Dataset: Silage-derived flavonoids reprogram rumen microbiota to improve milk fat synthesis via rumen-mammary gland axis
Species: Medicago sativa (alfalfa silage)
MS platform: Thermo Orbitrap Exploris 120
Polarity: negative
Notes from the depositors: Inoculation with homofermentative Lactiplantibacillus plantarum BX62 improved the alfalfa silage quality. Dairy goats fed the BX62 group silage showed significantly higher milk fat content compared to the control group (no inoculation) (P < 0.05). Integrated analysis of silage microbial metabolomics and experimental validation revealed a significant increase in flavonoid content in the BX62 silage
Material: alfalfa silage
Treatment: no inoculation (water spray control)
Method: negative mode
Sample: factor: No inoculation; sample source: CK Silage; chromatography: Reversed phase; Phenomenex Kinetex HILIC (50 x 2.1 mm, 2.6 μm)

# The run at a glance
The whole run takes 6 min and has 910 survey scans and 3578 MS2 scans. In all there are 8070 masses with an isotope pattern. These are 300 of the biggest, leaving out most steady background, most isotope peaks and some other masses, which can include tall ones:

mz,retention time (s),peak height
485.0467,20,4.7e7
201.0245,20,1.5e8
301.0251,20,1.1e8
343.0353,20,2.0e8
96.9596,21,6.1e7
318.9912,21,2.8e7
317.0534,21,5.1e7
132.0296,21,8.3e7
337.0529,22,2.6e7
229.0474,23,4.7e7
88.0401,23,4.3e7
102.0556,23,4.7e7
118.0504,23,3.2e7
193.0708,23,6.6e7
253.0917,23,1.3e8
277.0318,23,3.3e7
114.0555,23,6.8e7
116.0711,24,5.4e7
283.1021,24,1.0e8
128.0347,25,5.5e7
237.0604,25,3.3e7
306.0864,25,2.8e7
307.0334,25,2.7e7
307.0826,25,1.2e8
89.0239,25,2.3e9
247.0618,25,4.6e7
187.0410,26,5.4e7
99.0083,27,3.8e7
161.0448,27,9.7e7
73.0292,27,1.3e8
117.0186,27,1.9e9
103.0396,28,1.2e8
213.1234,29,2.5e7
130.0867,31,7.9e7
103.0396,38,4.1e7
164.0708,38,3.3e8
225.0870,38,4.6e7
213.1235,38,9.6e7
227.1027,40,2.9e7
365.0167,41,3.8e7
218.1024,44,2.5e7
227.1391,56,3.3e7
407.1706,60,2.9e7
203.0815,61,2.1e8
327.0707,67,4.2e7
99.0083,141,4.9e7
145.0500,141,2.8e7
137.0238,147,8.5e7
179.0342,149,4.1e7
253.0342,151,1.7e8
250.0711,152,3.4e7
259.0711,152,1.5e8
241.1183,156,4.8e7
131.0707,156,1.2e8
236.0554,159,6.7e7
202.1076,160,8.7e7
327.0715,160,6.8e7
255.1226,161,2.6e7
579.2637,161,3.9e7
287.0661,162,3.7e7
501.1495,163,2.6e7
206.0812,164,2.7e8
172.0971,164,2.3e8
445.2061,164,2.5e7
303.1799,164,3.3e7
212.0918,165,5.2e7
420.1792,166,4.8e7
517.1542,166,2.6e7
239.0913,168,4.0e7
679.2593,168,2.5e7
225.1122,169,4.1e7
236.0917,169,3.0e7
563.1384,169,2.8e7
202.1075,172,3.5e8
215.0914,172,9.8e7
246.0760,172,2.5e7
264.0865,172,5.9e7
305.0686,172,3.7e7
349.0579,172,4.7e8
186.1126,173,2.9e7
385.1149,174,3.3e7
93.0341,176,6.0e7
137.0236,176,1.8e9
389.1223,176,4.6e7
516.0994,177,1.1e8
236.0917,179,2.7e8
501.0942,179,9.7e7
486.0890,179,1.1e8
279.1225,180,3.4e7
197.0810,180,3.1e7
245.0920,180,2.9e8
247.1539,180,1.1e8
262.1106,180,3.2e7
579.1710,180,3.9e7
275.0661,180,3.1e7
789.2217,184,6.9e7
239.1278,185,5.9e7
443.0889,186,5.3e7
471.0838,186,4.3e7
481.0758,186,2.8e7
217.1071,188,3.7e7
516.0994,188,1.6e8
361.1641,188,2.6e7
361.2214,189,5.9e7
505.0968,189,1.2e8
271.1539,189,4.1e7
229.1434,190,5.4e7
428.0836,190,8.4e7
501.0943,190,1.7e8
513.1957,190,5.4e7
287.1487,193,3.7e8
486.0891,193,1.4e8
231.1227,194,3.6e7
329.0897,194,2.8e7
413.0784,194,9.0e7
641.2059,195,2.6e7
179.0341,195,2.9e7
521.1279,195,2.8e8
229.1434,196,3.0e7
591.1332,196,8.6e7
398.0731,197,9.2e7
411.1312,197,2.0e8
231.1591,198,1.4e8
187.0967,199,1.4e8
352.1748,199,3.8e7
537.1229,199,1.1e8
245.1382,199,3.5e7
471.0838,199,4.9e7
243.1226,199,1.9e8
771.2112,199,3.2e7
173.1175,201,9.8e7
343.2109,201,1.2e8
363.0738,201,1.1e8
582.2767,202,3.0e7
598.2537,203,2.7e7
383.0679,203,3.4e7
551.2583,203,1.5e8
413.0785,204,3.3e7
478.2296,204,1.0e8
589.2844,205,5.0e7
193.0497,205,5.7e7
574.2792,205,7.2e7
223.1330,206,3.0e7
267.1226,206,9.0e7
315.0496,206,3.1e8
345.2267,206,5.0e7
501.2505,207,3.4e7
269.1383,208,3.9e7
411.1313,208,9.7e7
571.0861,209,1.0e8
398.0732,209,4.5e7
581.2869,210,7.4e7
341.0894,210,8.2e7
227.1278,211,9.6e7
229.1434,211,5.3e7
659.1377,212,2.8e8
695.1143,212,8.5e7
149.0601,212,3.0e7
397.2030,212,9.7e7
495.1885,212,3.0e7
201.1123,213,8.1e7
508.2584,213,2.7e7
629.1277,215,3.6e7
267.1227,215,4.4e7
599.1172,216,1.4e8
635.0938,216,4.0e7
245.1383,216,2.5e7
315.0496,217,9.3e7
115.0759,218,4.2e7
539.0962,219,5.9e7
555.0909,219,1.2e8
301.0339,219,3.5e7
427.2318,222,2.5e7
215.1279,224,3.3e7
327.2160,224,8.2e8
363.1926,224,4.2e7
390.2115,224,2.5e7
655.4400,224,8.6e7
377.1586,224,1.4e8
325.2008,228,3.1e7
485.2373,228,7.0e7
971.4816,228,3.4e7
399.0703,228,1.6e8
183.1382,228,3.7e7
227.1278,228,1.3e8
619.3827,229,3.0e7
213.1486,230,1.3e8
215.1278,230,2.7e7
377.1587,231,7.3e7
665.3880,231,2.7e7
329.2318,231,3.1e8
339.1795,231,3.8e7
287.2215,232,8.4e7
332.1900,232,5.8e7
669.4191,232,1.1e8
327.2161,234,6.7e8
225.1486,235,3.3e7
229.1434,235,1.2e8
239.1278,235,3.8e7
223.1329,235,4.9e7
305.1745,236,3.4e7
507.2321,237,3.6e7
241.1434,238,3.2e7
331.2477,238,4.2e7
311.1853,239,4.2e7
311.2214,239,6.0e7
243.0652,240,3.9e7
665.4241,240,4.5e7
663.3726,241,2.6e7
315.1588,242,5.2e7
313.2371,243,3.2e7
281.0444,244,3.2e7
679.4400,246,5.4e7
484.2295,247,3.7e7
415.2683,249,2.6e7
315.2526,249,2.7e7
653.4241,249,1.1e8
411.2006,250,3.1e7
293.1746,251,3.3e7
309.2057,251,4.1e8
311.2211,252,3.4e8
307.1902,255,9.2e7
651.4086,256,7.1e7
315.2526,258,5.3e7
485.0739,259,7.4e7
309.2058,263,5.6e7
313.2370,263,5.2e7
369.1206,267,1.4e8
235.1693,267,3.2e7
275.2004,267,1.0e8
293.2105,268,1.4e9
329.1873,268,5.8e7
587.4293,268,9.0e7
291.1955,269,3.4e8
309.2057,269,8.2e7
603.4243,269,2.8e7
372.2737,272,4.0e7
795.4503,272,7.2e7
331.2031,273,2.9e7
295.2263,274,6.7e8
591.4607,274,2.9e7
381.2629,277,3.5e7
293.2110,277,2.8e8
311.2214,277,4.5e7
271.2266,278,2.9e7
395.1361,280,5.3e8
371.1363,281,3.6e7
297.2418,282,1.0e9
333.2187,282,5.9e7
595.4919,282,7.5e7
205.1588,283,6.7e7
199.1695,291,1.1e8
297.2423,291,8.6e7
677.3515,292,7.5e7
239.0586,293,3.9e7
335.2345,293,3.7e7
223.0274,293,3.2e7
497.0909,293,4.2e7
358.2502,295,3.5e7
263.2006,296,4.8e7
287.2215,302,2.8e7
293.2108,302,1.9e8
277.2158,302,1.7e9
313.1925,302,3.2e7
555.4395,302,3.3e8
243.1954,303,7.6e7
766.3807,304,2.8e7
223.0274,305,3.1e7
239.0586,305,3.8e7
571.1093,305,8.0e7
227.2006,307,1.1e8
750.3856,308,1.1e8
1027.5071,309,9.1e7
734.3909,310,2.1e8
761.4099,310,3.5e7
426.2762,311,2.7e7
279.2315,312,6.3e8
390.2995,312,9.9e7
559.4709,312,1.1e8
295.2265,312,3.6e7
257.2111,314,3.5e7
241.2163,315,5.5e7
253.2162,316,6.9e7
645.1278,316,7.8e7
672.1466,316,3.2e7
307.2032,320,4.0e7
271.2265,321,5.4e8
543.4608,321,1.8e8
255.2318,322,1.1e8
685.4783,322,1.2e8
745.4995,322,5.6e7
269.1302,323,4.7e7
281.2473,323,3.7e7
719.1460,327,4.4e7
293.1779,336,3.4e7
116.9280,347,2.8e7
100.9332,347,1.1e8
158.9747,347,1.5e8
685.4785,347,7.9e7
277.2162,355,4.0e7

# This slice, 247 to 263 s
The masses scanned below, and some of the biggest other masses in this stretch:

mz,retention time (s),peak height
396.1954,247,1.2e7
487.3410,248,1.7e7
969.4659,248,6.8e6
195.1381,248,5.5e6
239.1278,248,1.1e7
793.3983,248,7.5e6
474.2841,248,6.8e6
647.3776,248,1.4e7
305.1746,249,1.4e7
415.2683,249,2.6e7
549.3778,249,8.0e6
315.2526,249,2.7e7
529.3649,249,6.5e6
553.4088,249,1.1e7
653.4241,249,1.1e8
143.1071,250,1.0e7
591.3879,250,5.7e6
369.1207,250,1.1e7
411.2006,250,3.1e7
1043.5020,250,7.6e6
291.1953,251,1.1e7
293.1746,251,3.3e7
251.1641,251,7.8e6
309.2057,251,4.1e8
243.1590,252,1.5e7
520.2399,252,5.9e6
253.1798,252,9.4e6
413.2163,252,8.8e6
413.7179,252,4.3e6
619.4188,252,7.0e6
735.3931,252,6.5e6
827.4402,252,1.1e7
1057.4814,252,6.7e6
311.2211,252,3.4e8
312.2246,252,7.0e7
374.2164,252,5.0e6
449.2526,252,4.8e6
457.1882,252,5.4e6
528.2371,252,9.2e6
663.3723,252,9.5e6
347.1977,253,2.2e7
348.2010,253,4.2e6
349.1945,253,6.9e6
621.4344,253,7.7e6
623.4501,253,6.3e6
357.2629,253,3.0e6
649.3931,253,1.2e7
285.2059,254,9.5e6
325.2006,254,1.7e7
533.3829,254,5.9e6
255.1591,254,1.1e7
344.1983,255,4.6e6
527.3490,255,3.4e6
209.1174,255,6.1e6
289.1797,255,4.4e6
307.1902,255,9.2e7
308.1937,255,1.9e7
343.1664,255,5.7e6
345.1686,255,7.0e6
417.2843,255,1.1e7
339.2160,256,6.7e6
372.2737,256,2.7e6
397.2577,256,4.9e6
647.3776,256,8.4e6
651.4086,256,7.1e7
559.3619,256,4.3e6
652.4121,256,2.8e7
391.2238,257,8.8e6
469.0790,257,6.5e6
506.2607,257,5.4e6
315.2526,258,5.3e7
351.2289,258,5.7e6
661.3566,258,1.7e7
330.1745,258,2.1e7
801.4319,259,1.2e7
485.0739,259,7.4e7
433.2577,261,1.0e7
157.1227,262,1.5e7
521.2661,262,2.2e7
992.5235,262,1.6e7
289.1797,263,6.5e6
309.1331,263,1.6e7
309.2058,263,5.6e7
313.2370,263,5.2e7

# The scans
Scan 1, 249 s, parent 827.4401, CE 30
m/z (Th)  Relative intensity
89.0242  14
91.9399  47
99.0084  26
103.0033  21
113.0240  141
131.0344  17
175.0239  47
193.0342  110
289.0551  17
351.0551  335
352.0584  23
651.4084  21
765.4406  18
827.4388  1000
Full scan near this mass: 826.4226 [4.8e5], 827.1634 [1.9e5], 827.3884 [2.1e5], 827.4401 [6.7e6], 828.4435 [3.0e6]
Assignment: Likely formula C42H68O16 ([M-H]-, ion C42H67O16-).

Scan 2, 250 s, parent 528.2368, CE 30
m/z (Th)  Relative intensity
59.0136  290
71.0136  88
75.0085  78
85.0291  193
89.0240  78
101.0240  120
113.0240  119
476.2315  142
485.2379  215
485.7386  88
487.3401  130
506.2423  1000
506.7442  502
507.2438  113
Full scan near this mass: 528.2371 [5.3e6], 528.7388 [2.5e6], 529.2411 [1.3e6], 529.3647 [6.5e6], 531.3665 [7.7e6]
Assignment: Likely multiply charged ion. Another ion of the same compound would help confirm this.

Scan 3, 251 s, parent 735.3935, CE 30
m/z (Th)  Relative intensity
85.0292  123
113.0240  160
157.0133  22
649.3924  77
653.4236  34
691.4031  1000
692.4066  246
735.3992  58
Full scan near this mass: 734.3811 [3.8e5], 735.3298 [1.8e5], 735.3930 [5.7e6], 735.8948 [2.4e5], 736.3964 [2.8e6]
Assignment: Mass differences fit CO2 to 691.4031. Likely formula C39H60O13 ([M-H]-, ion C39H59O13-).

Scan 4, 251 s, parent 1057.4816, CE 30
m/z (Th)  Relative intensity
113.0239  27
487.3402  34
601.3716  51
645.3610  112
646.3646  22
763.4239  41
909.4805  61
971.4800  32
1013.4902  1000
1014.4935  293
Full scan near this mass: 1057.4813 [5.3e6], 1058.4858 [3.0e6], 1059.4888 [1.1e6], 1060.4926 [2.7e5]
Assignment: Ion formula C51H77O23-; adduct and structure open.

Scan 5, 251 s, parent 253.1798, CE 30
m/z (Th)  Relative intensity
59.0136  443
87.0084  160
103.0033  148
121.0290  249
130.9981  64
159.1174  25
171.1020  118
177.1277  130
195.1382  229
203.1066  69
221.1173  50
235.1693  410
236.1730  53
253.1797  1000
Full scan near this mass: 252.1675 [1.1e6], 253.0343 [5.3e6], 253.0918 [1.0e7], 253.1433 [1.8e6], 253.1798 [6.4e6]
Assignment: Mass differences fit H2O to 235.1693. A weak lead: FA 15:2;O, C15H26O3, [M-H]-. The spectrum may be mixed.

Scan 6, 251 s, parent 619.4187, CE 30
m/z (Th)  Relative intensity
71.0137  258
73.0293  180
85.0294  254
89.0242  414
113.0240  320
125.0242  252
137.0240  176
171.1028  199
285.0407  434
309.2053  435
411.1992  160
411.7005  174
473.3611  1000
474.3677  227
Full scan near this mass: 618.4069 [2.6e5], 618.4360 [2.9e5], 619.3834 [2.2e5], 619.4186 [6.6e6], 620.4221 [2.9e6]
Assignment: Ion formula C36H59O8-; adduct and structure open.

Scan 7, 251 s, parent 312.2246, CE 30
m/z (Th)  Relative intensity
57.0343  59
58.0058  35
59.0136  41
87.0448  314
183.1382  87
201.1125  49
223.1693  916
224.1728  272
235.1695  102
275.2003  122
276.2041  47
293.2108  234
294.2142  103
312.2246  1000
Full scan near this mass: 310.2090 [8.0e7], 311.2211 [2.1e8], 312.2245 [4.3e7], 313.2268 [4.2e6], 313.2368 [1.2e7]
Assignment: Ion formula C18H31O4-; adduct and structure open. What was isolated is the M+1 isotope of that ion.

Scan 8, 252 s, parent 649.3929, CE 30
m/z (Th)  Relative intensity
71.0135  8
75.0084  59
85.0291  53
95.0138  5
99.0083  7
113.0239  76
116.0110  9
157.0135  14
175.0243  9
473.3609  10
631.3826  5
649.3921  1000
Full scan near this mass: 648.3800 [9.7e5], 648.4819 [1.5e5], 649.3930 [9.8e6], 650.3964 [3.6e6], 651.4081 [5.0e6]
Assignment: Ion formula C36H57O10-; adduct and structure open.

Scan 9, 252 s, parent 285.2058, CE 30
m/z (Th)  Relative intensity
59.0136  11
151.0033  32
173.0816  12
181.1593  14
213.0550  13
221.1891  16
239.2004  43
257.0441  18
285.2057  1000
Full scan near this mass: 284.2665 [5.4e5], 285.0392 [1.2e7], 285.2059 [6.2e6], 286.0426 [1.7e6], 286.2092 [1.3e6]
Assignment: Ion formula C16H29O4-; adduct and structure open.

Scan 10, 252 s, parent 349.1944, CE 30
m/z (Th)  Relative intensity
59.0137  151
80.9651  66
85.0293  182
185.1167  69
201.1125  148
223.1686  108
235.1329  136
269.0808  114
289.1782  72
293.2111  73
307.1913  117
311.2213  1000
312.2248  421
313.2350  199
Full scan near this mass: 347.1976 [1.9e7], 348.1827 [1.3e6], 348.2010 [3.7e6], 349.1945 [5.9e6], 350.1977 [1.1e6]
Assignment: Ion formula probably C18H32ClO4-. What was isolated is the M+2 isotope of that ion.

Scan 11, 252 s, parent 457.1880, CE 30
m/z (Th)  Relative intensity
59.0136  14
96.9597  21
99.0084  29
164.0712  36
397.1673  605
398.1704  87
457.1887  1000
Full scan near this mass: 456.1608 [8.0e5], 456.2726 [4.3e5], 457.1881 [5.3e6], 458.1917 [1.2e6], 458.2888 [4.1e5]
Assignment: Mass differences fit C2H4O2 to 397.1673. Ion formula probably C22H33O8S-.

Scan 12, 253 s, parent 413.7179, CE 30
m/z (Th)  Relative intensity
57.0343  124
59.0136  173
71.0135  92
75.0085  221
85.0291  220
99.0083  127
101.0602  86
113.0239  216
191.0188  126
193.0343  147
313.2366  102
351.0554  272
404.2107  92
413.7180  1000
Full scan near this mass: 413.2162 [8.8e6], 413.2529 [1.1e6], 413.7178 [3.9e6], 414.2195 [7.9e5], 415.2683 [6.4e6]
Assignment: Fragments with one fitting formula: 113.0239 C5H5O3-, 99.0083 C4H3O3-, 85.0291 C4H5O2-, 75.0085 C2H3O3-, 59.0136 C2H3O2-. The spectrum may be mixed.

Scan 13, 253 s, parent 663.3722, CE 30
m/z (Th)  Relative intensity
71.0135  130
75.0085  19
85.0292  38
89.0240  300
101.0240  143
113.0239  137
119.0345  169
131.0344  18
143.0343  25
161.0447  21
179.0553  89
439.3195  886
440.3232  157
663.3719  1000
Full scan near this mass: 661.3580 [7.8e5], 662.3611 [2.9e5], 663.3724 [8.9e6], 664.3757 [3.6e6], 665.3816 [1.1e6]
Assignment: C36H56O11, [M-H]-: Medicagenic acid 3-O-beta-D-glucoside or an isomer (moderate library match). CC1(C)CCC2(C(=O)O)CCC3(C)C(=CCC4C5(C)CC(O)C(OC6OC(CO)C(O)C(O)C6O)C(C)(C(=O)O)C5CCC43C)C2C1

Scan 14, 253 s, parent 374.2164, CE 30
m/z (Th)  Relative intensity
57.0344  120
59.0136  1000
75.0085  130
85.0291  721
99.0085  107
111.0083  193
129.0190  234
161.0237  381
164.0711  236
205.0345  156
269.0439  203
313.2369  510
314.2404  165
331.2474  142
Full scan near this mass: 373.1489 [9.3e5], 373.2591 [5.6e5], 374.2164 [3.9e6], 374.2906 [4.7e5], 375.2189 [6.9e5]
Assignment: Fragments with one fitting formula: 129.0190 C5H5O4-, 111.0083 C5H3O3-, 85.0291 C4H5O2-, 75.0085 C2H3O3-, 59.0136 C2H3O2-.

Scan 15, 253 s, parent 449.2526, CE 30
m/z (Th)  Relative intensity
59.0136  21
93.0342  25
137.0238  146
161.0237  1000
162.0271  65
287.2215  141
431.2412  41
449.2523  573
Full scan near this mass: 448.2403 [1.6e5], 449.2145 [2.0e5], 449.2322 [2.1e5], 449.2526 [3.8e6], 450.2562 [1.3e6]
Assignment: Likely formula C25H38O7 ([M-H]-, ion C25H37O7-).

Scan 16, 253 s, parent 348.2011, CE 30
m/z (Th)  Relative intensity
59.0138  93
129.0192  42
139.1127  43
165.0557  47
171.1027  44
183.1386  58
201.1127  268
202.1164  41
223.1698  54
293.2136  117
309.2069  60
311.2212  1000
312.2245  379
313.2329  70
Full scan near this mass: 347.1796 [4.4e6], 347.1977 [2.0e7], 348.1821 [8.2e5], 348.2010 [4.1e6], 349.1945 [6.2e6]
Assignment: Ion formula probably C18H32ClO4-. What was isolated is the M+1 isotope of that ion.

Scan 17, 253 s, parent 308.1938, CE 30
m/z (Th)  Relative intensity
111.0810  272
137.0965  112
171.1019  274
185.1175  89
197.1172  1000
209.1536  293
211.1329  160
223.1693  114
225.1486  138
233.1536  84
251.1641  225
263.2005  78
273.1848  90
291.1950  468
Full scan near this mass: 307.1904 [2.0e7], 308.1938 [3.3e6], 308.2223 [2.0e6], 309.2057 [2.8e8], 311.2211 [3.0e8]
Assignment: Likely formula C18H28O4 ([M-H]-, ion C18H27O4-). What was isolated is the M+1 isotope of that ion.

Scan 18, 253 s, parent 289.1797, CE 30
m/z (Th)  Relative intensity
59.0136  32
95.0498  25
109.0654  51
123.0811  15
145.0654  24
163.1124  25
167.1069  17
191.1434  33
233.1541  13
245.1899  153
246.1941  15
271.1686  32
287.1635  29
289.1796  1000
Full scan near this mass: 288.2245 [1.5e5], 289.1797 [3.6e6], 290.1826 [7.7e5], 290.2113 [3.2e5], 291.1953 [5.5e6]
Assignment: Ion formula C18H25O3-; adduct and structure open.

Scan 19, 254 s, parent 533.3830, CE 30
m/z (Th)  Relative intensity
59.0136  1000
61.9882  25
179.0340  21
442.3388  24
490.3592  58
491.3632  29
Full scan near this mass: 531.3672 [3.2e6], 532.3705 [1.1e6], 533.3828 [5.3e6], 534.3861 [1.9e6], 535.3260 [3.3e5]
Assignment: Ion formula C32H53O6-; adduct and structure open.

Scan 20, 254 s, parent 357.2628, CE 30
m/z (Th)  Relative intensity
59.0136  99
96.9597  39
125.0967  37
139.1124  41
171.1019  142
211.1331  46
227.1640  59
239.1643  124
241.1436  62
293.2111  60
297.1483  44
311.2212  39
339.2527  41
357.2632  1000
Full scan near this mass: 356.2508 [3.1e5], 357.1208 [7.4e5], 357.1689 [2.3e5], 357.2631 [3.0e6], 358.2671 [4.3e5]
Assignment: Ion formula C20H37O5-; adduct and structure open.

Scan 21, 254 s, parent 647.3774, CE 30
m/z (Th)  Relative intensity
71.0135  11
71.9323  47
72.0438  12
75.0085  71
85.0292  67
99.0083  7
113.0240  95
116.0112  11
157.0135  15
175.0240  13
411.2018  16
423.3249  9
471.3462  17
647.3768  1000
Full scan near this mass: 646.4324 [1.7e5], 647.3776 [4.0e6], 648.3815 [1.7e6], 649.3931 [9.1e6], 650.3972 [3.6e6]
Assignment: Formula C36H56O10, ion [M-H]-. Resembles Olean-12-en-28-oic acid, 3-(beta-D-glucopyranuronosyloxy)-23-hydroxy-, (3beta,5xi,9xi,18xi)- (C1=C2C3CC(C)(C)CCC3(C(=O)O)CCC2(C)C2(C)CCC3C(C)(CO)C(OC4OC(C(=O)O)C(O)C(O)C4O)CCC3(C)C2C1) but not peak for peak; possibly an isomer.

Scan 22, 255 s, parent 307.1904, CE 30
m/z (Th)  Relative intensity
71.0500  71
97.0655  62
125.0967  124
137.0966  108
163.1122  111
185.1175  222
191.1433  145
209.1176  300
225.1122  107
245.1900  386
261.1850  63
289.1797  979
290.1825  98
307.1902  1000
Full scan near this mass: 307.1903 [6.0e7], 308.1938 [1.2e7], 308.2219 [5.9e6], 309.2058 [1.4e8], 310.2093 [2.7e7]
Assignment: Ion formula C18H27O4-; adduct and structure open.

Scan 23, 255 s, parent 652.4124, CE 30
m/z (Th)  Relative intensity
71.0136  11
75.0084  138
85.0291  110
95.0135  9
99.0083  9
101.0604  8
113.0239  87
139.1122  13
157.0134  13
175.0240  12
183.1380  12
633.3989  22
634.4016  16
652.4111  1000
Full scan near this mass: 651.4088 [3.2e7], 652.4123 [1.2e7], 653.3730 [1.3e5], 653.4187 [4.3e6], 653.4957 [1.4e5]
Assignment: Mass differences fit H2O to 634.4016. Likely formula C36H60O10 ([M-H]-, ion C36H59O10-). What was isolated is the M+1 isotope of that ion.

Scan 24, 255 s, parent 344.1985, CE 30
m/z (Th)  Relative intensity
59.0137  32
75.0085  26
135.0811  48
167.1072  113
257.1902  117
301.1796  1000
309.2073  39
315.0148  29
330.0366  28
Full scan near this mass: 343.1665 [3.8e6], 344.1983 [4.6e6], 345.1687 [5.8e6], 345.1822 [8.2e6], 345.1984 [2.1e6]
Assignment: Ion formula probably C18H31ClNO3-. Another ion of the same compound would help confirm this.

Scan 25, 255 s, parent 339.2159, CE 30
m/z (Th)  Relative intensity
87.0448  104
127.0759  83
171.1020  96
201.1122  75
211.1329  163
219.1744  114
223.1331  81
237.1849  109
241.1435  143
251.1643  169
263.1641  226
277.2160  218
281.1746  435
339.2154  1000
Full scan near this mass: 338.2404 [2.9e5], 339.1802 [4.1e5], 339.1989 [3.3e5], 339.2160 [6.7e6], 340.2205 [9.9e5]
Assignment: Ion formula C19H31O5-; adduct and structure open.

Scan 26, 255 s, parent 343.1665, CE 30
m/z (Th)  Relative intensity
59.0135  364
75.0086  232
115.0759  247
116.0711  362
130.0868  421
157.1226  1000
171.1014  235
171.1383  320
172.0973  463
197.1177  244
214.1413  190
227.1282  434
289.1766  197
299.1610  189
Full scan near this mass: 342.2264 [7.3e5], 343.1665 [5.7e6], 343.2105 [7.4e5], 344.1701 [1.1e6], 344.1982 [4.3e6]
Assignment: Elutes with scan 22, and the two masses fit one molecule, C18H28O4, as [M-H]- there and [M+Cl]- here. The ion is then C18H28ClO4-.

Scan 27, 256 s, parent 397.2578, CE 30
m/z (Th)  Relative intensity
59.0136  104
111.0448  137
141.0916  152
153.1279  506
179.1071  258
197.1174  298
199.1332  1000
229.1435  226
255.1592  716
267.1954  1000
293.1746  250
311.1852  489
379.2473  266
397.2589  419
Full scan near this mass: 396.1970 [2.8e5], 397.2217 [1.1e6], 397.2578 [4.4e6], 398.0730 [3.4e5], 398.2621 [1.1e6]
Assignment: Likely formula C22H38O6 ([M-H]-, ion C22H37O6-).

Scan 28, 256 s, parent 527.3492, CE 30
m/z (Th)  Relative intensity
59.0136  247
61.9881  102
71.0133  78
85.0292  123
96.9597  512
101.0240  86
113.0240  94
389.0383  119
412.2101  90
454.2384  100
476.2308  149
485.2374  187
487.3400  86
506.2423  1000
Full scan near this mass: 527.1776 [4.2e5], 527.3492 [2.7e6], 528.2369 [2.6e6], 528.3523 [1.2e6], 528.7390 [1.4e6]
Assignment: Fragments with one fitting formula: 113.0240 C5H5O3-, 101.0240 C4H5O3-, 85.0292 C4H5O2-, 71.0133 C3H3O2-, 59.0136 C2H3O2-.

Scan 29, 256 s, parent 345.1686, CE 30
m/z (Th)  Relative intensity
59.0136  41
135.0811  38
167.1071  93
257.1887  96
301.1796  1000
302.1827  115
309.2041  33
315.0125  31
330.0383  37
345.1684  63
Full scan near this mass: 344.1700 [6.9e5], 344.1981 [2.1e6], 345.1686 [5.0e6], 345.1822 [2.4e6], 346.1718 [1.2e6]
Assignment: Mass differences fit CO2 to 301.1796. Fragments with one fitting formula: 167.1071 C10H15O2-. Ranked ion formulas (unconfirmed): C20H25O5-, score 0.75. If right, neutral C20H26O5, [M-H]-.

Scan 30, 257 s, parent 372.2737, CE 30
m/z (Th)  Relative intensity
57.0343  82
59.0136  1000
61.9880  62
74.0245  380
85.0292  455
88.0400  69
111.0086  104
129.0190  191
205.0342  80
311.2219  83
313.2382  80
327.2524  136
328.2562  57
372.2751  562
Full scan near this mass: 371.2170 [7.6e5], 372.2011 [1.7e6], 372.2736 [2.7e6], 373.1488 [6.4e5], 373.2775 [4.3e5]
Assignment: Ion formula probably C20H38NO5-.

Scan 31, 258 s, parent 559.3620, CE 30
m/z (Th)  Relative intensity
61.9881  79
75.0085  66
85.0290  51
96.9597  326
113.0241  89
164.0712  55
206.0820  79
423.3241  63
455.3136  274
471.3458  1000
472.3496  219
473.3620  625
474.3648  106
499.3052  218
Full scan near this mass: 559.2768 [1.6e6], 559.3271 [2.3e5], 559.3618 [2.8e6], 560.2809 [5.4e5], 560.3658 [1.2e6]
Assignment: Mass differences fit C3H2O3 to 473.3620. Ion formula probably C33H51O7-.

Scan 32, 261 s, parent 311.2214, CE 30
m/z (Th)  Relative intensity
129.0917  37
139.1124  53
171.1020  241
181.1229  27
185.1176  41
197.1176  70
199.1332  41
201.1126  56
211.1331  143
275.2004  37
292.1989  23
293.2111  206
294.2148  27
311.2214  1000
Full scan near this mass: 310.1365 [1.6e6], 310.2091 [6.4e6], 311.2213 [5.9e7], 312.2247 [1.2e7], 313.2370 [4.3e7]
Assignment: Ion formula C18H31O4-; adduct and structure open.

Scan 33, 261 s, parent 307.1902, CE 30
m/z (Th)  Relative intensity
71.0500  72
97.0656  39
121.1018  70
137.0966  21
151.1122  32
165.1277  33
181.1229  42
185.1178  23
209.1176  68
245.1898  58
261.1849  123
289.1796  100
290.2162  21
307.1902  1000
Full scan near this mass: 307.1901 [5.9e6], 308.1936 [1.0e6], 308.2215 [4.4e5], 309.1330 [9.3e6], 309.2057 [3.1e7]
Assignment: Comes out with scan 26, and the two masses fit one molecule, C18H28O4, as [M+Cl]- there and [M-H]- here. So this ion is probably C18H27O4-.

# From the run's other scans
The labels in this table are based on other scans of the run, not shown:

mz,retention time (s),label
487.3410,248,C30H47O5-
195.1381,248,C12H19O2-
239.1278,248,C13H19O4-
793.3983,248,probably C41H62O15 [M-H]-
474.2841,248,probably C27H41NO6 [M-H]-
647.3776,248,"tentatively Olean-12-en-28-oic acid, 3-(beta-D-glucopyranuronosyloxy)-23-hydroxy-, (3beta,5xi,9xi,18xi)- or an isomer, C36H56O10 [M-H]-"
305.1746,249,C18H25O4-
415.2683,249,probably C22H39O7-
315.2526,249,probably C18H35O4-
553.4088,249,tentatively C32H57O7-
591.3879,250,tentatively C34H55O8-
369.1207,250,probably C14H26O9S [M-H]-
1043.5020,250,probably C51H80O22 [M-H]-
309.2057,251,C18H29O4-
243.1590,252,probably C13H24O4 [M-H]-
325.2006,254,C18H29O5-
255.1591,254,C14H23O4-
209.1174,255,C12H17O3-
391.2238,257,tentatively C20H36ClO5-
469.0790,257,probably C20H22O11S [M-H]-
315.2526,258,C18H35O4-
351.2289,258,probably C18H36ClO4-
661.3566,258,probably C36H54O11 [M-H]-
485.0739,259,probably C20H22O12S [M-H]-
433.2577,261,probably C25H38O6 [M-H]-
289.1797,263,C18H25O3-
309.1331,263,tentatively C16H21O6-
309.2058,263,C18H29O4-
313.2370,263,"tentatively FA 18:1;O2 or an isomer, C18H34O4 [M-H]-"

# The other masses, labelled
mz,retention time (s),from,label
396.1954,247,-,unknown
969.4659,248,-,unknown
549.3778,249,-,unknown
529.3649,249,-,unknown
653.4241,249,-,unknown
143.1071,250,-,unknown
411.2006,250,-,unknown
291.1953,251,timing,probably [M-H-H2O]- of the molecule that gives 309.2057 (C18H30O4)
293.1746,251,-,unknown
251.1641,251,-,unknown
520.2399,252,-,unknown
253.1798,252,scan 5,"tentatively FA 15:2;O, C15H26O3 [M-H]- (the spectrum may be mixed)"
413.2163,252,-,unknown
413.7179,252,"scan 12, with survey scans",probably an isotope peak of 413.2163
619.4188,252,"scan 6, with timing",probably [2M-H]- of the molecule that gives 309.2057 (C18H30O4)
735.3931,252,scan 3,probably C39H60O13 [M-H]-
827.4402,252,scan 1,probably C42H68O16 [M-H]-
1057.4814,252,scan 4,C51H77O23-
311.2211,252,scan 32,"C18H31O4-, which with 347.1977, 374.2164 and 623.4501 fits [M-H]- of C18H32O4"
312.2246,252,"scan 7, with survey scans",probably an isotope peak of 311.2211
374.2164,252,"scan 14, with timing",probably [M+NO3]- of the molecule that gives 311.2211 (C18H32O4)
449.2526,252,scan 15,probably C25H38O7 [M-H]-
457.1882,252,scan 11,tentatively C22H33O8S-
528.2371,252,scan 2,probably a multiply charged ion
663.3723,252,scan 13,"tentatively Medicagenic acid 3-O-beta-D-glucoside or an isomer, C36H56O11 [M-H]-"
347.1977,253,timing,probably [M+Cl]- of the molecule that gives 311.2211 (C18H32O4)
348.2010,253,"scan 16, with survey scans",probably an isotope peak of 347.1977
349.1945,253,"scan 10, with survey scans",probably an isotope peak of 347.1977
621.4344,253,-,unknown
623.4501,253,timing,probably [2M-H]- of the molecule that gives 311.2211 (C18H32O4)
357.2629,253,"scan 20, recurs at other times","C20H37O5- (perhaps background, or a peak's tail)"
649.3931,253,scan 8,C36H57O10-
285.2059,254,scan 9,C16H29O4-
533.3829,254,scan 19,C32H53O6-
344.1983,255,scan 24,tentatively C18H31ClNO3-
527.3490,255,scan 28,unknown
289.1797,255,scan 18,C18H25O3-
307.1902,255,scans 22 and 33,C18H27O4-
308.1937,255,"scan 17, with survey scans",probably an isotope peak of 307.1902
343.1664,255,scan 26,probably C18H28O4 [M+Cl]-
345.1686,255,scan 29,unknown
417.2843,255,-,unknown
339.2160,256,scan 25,C19H31O5-
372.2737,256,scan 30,tentatively C20H38NO5-
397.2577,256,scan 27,probably C22H38O6 [M-H]-
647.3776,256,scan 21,"tentatively Olean-12-en-28-oic acid, 3-(beta-D-glucopyranuronosyloxy)-23-hydroxy-, (3beta,5xi,9xi,18xi)- or an isomer, C36H56O10 [M-H]-"
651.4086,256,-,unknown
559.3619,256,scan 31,tentatively C33H51O7-
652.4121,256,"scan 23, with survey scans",probably an isotope peak of 651.4086
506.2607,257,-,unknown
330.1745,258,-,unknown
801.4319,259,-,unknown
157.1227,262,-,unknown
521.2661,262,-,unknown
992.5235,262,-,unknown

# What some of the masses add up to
- At 251 s, 3 masses probably come from one molecule, C18H30O4: 309.2057 [M-H]-, 291.1953 [M-H-H2O]- and 619.4188 [2M-H]-.
- At 252 s, 4 masses probably come from one molecule, C18H32O4: 311.2211 [M-H]-, 347.1977 [M+Cl]-, 374.2164 [M+NO3]- and 623.4501 [2M-H]-.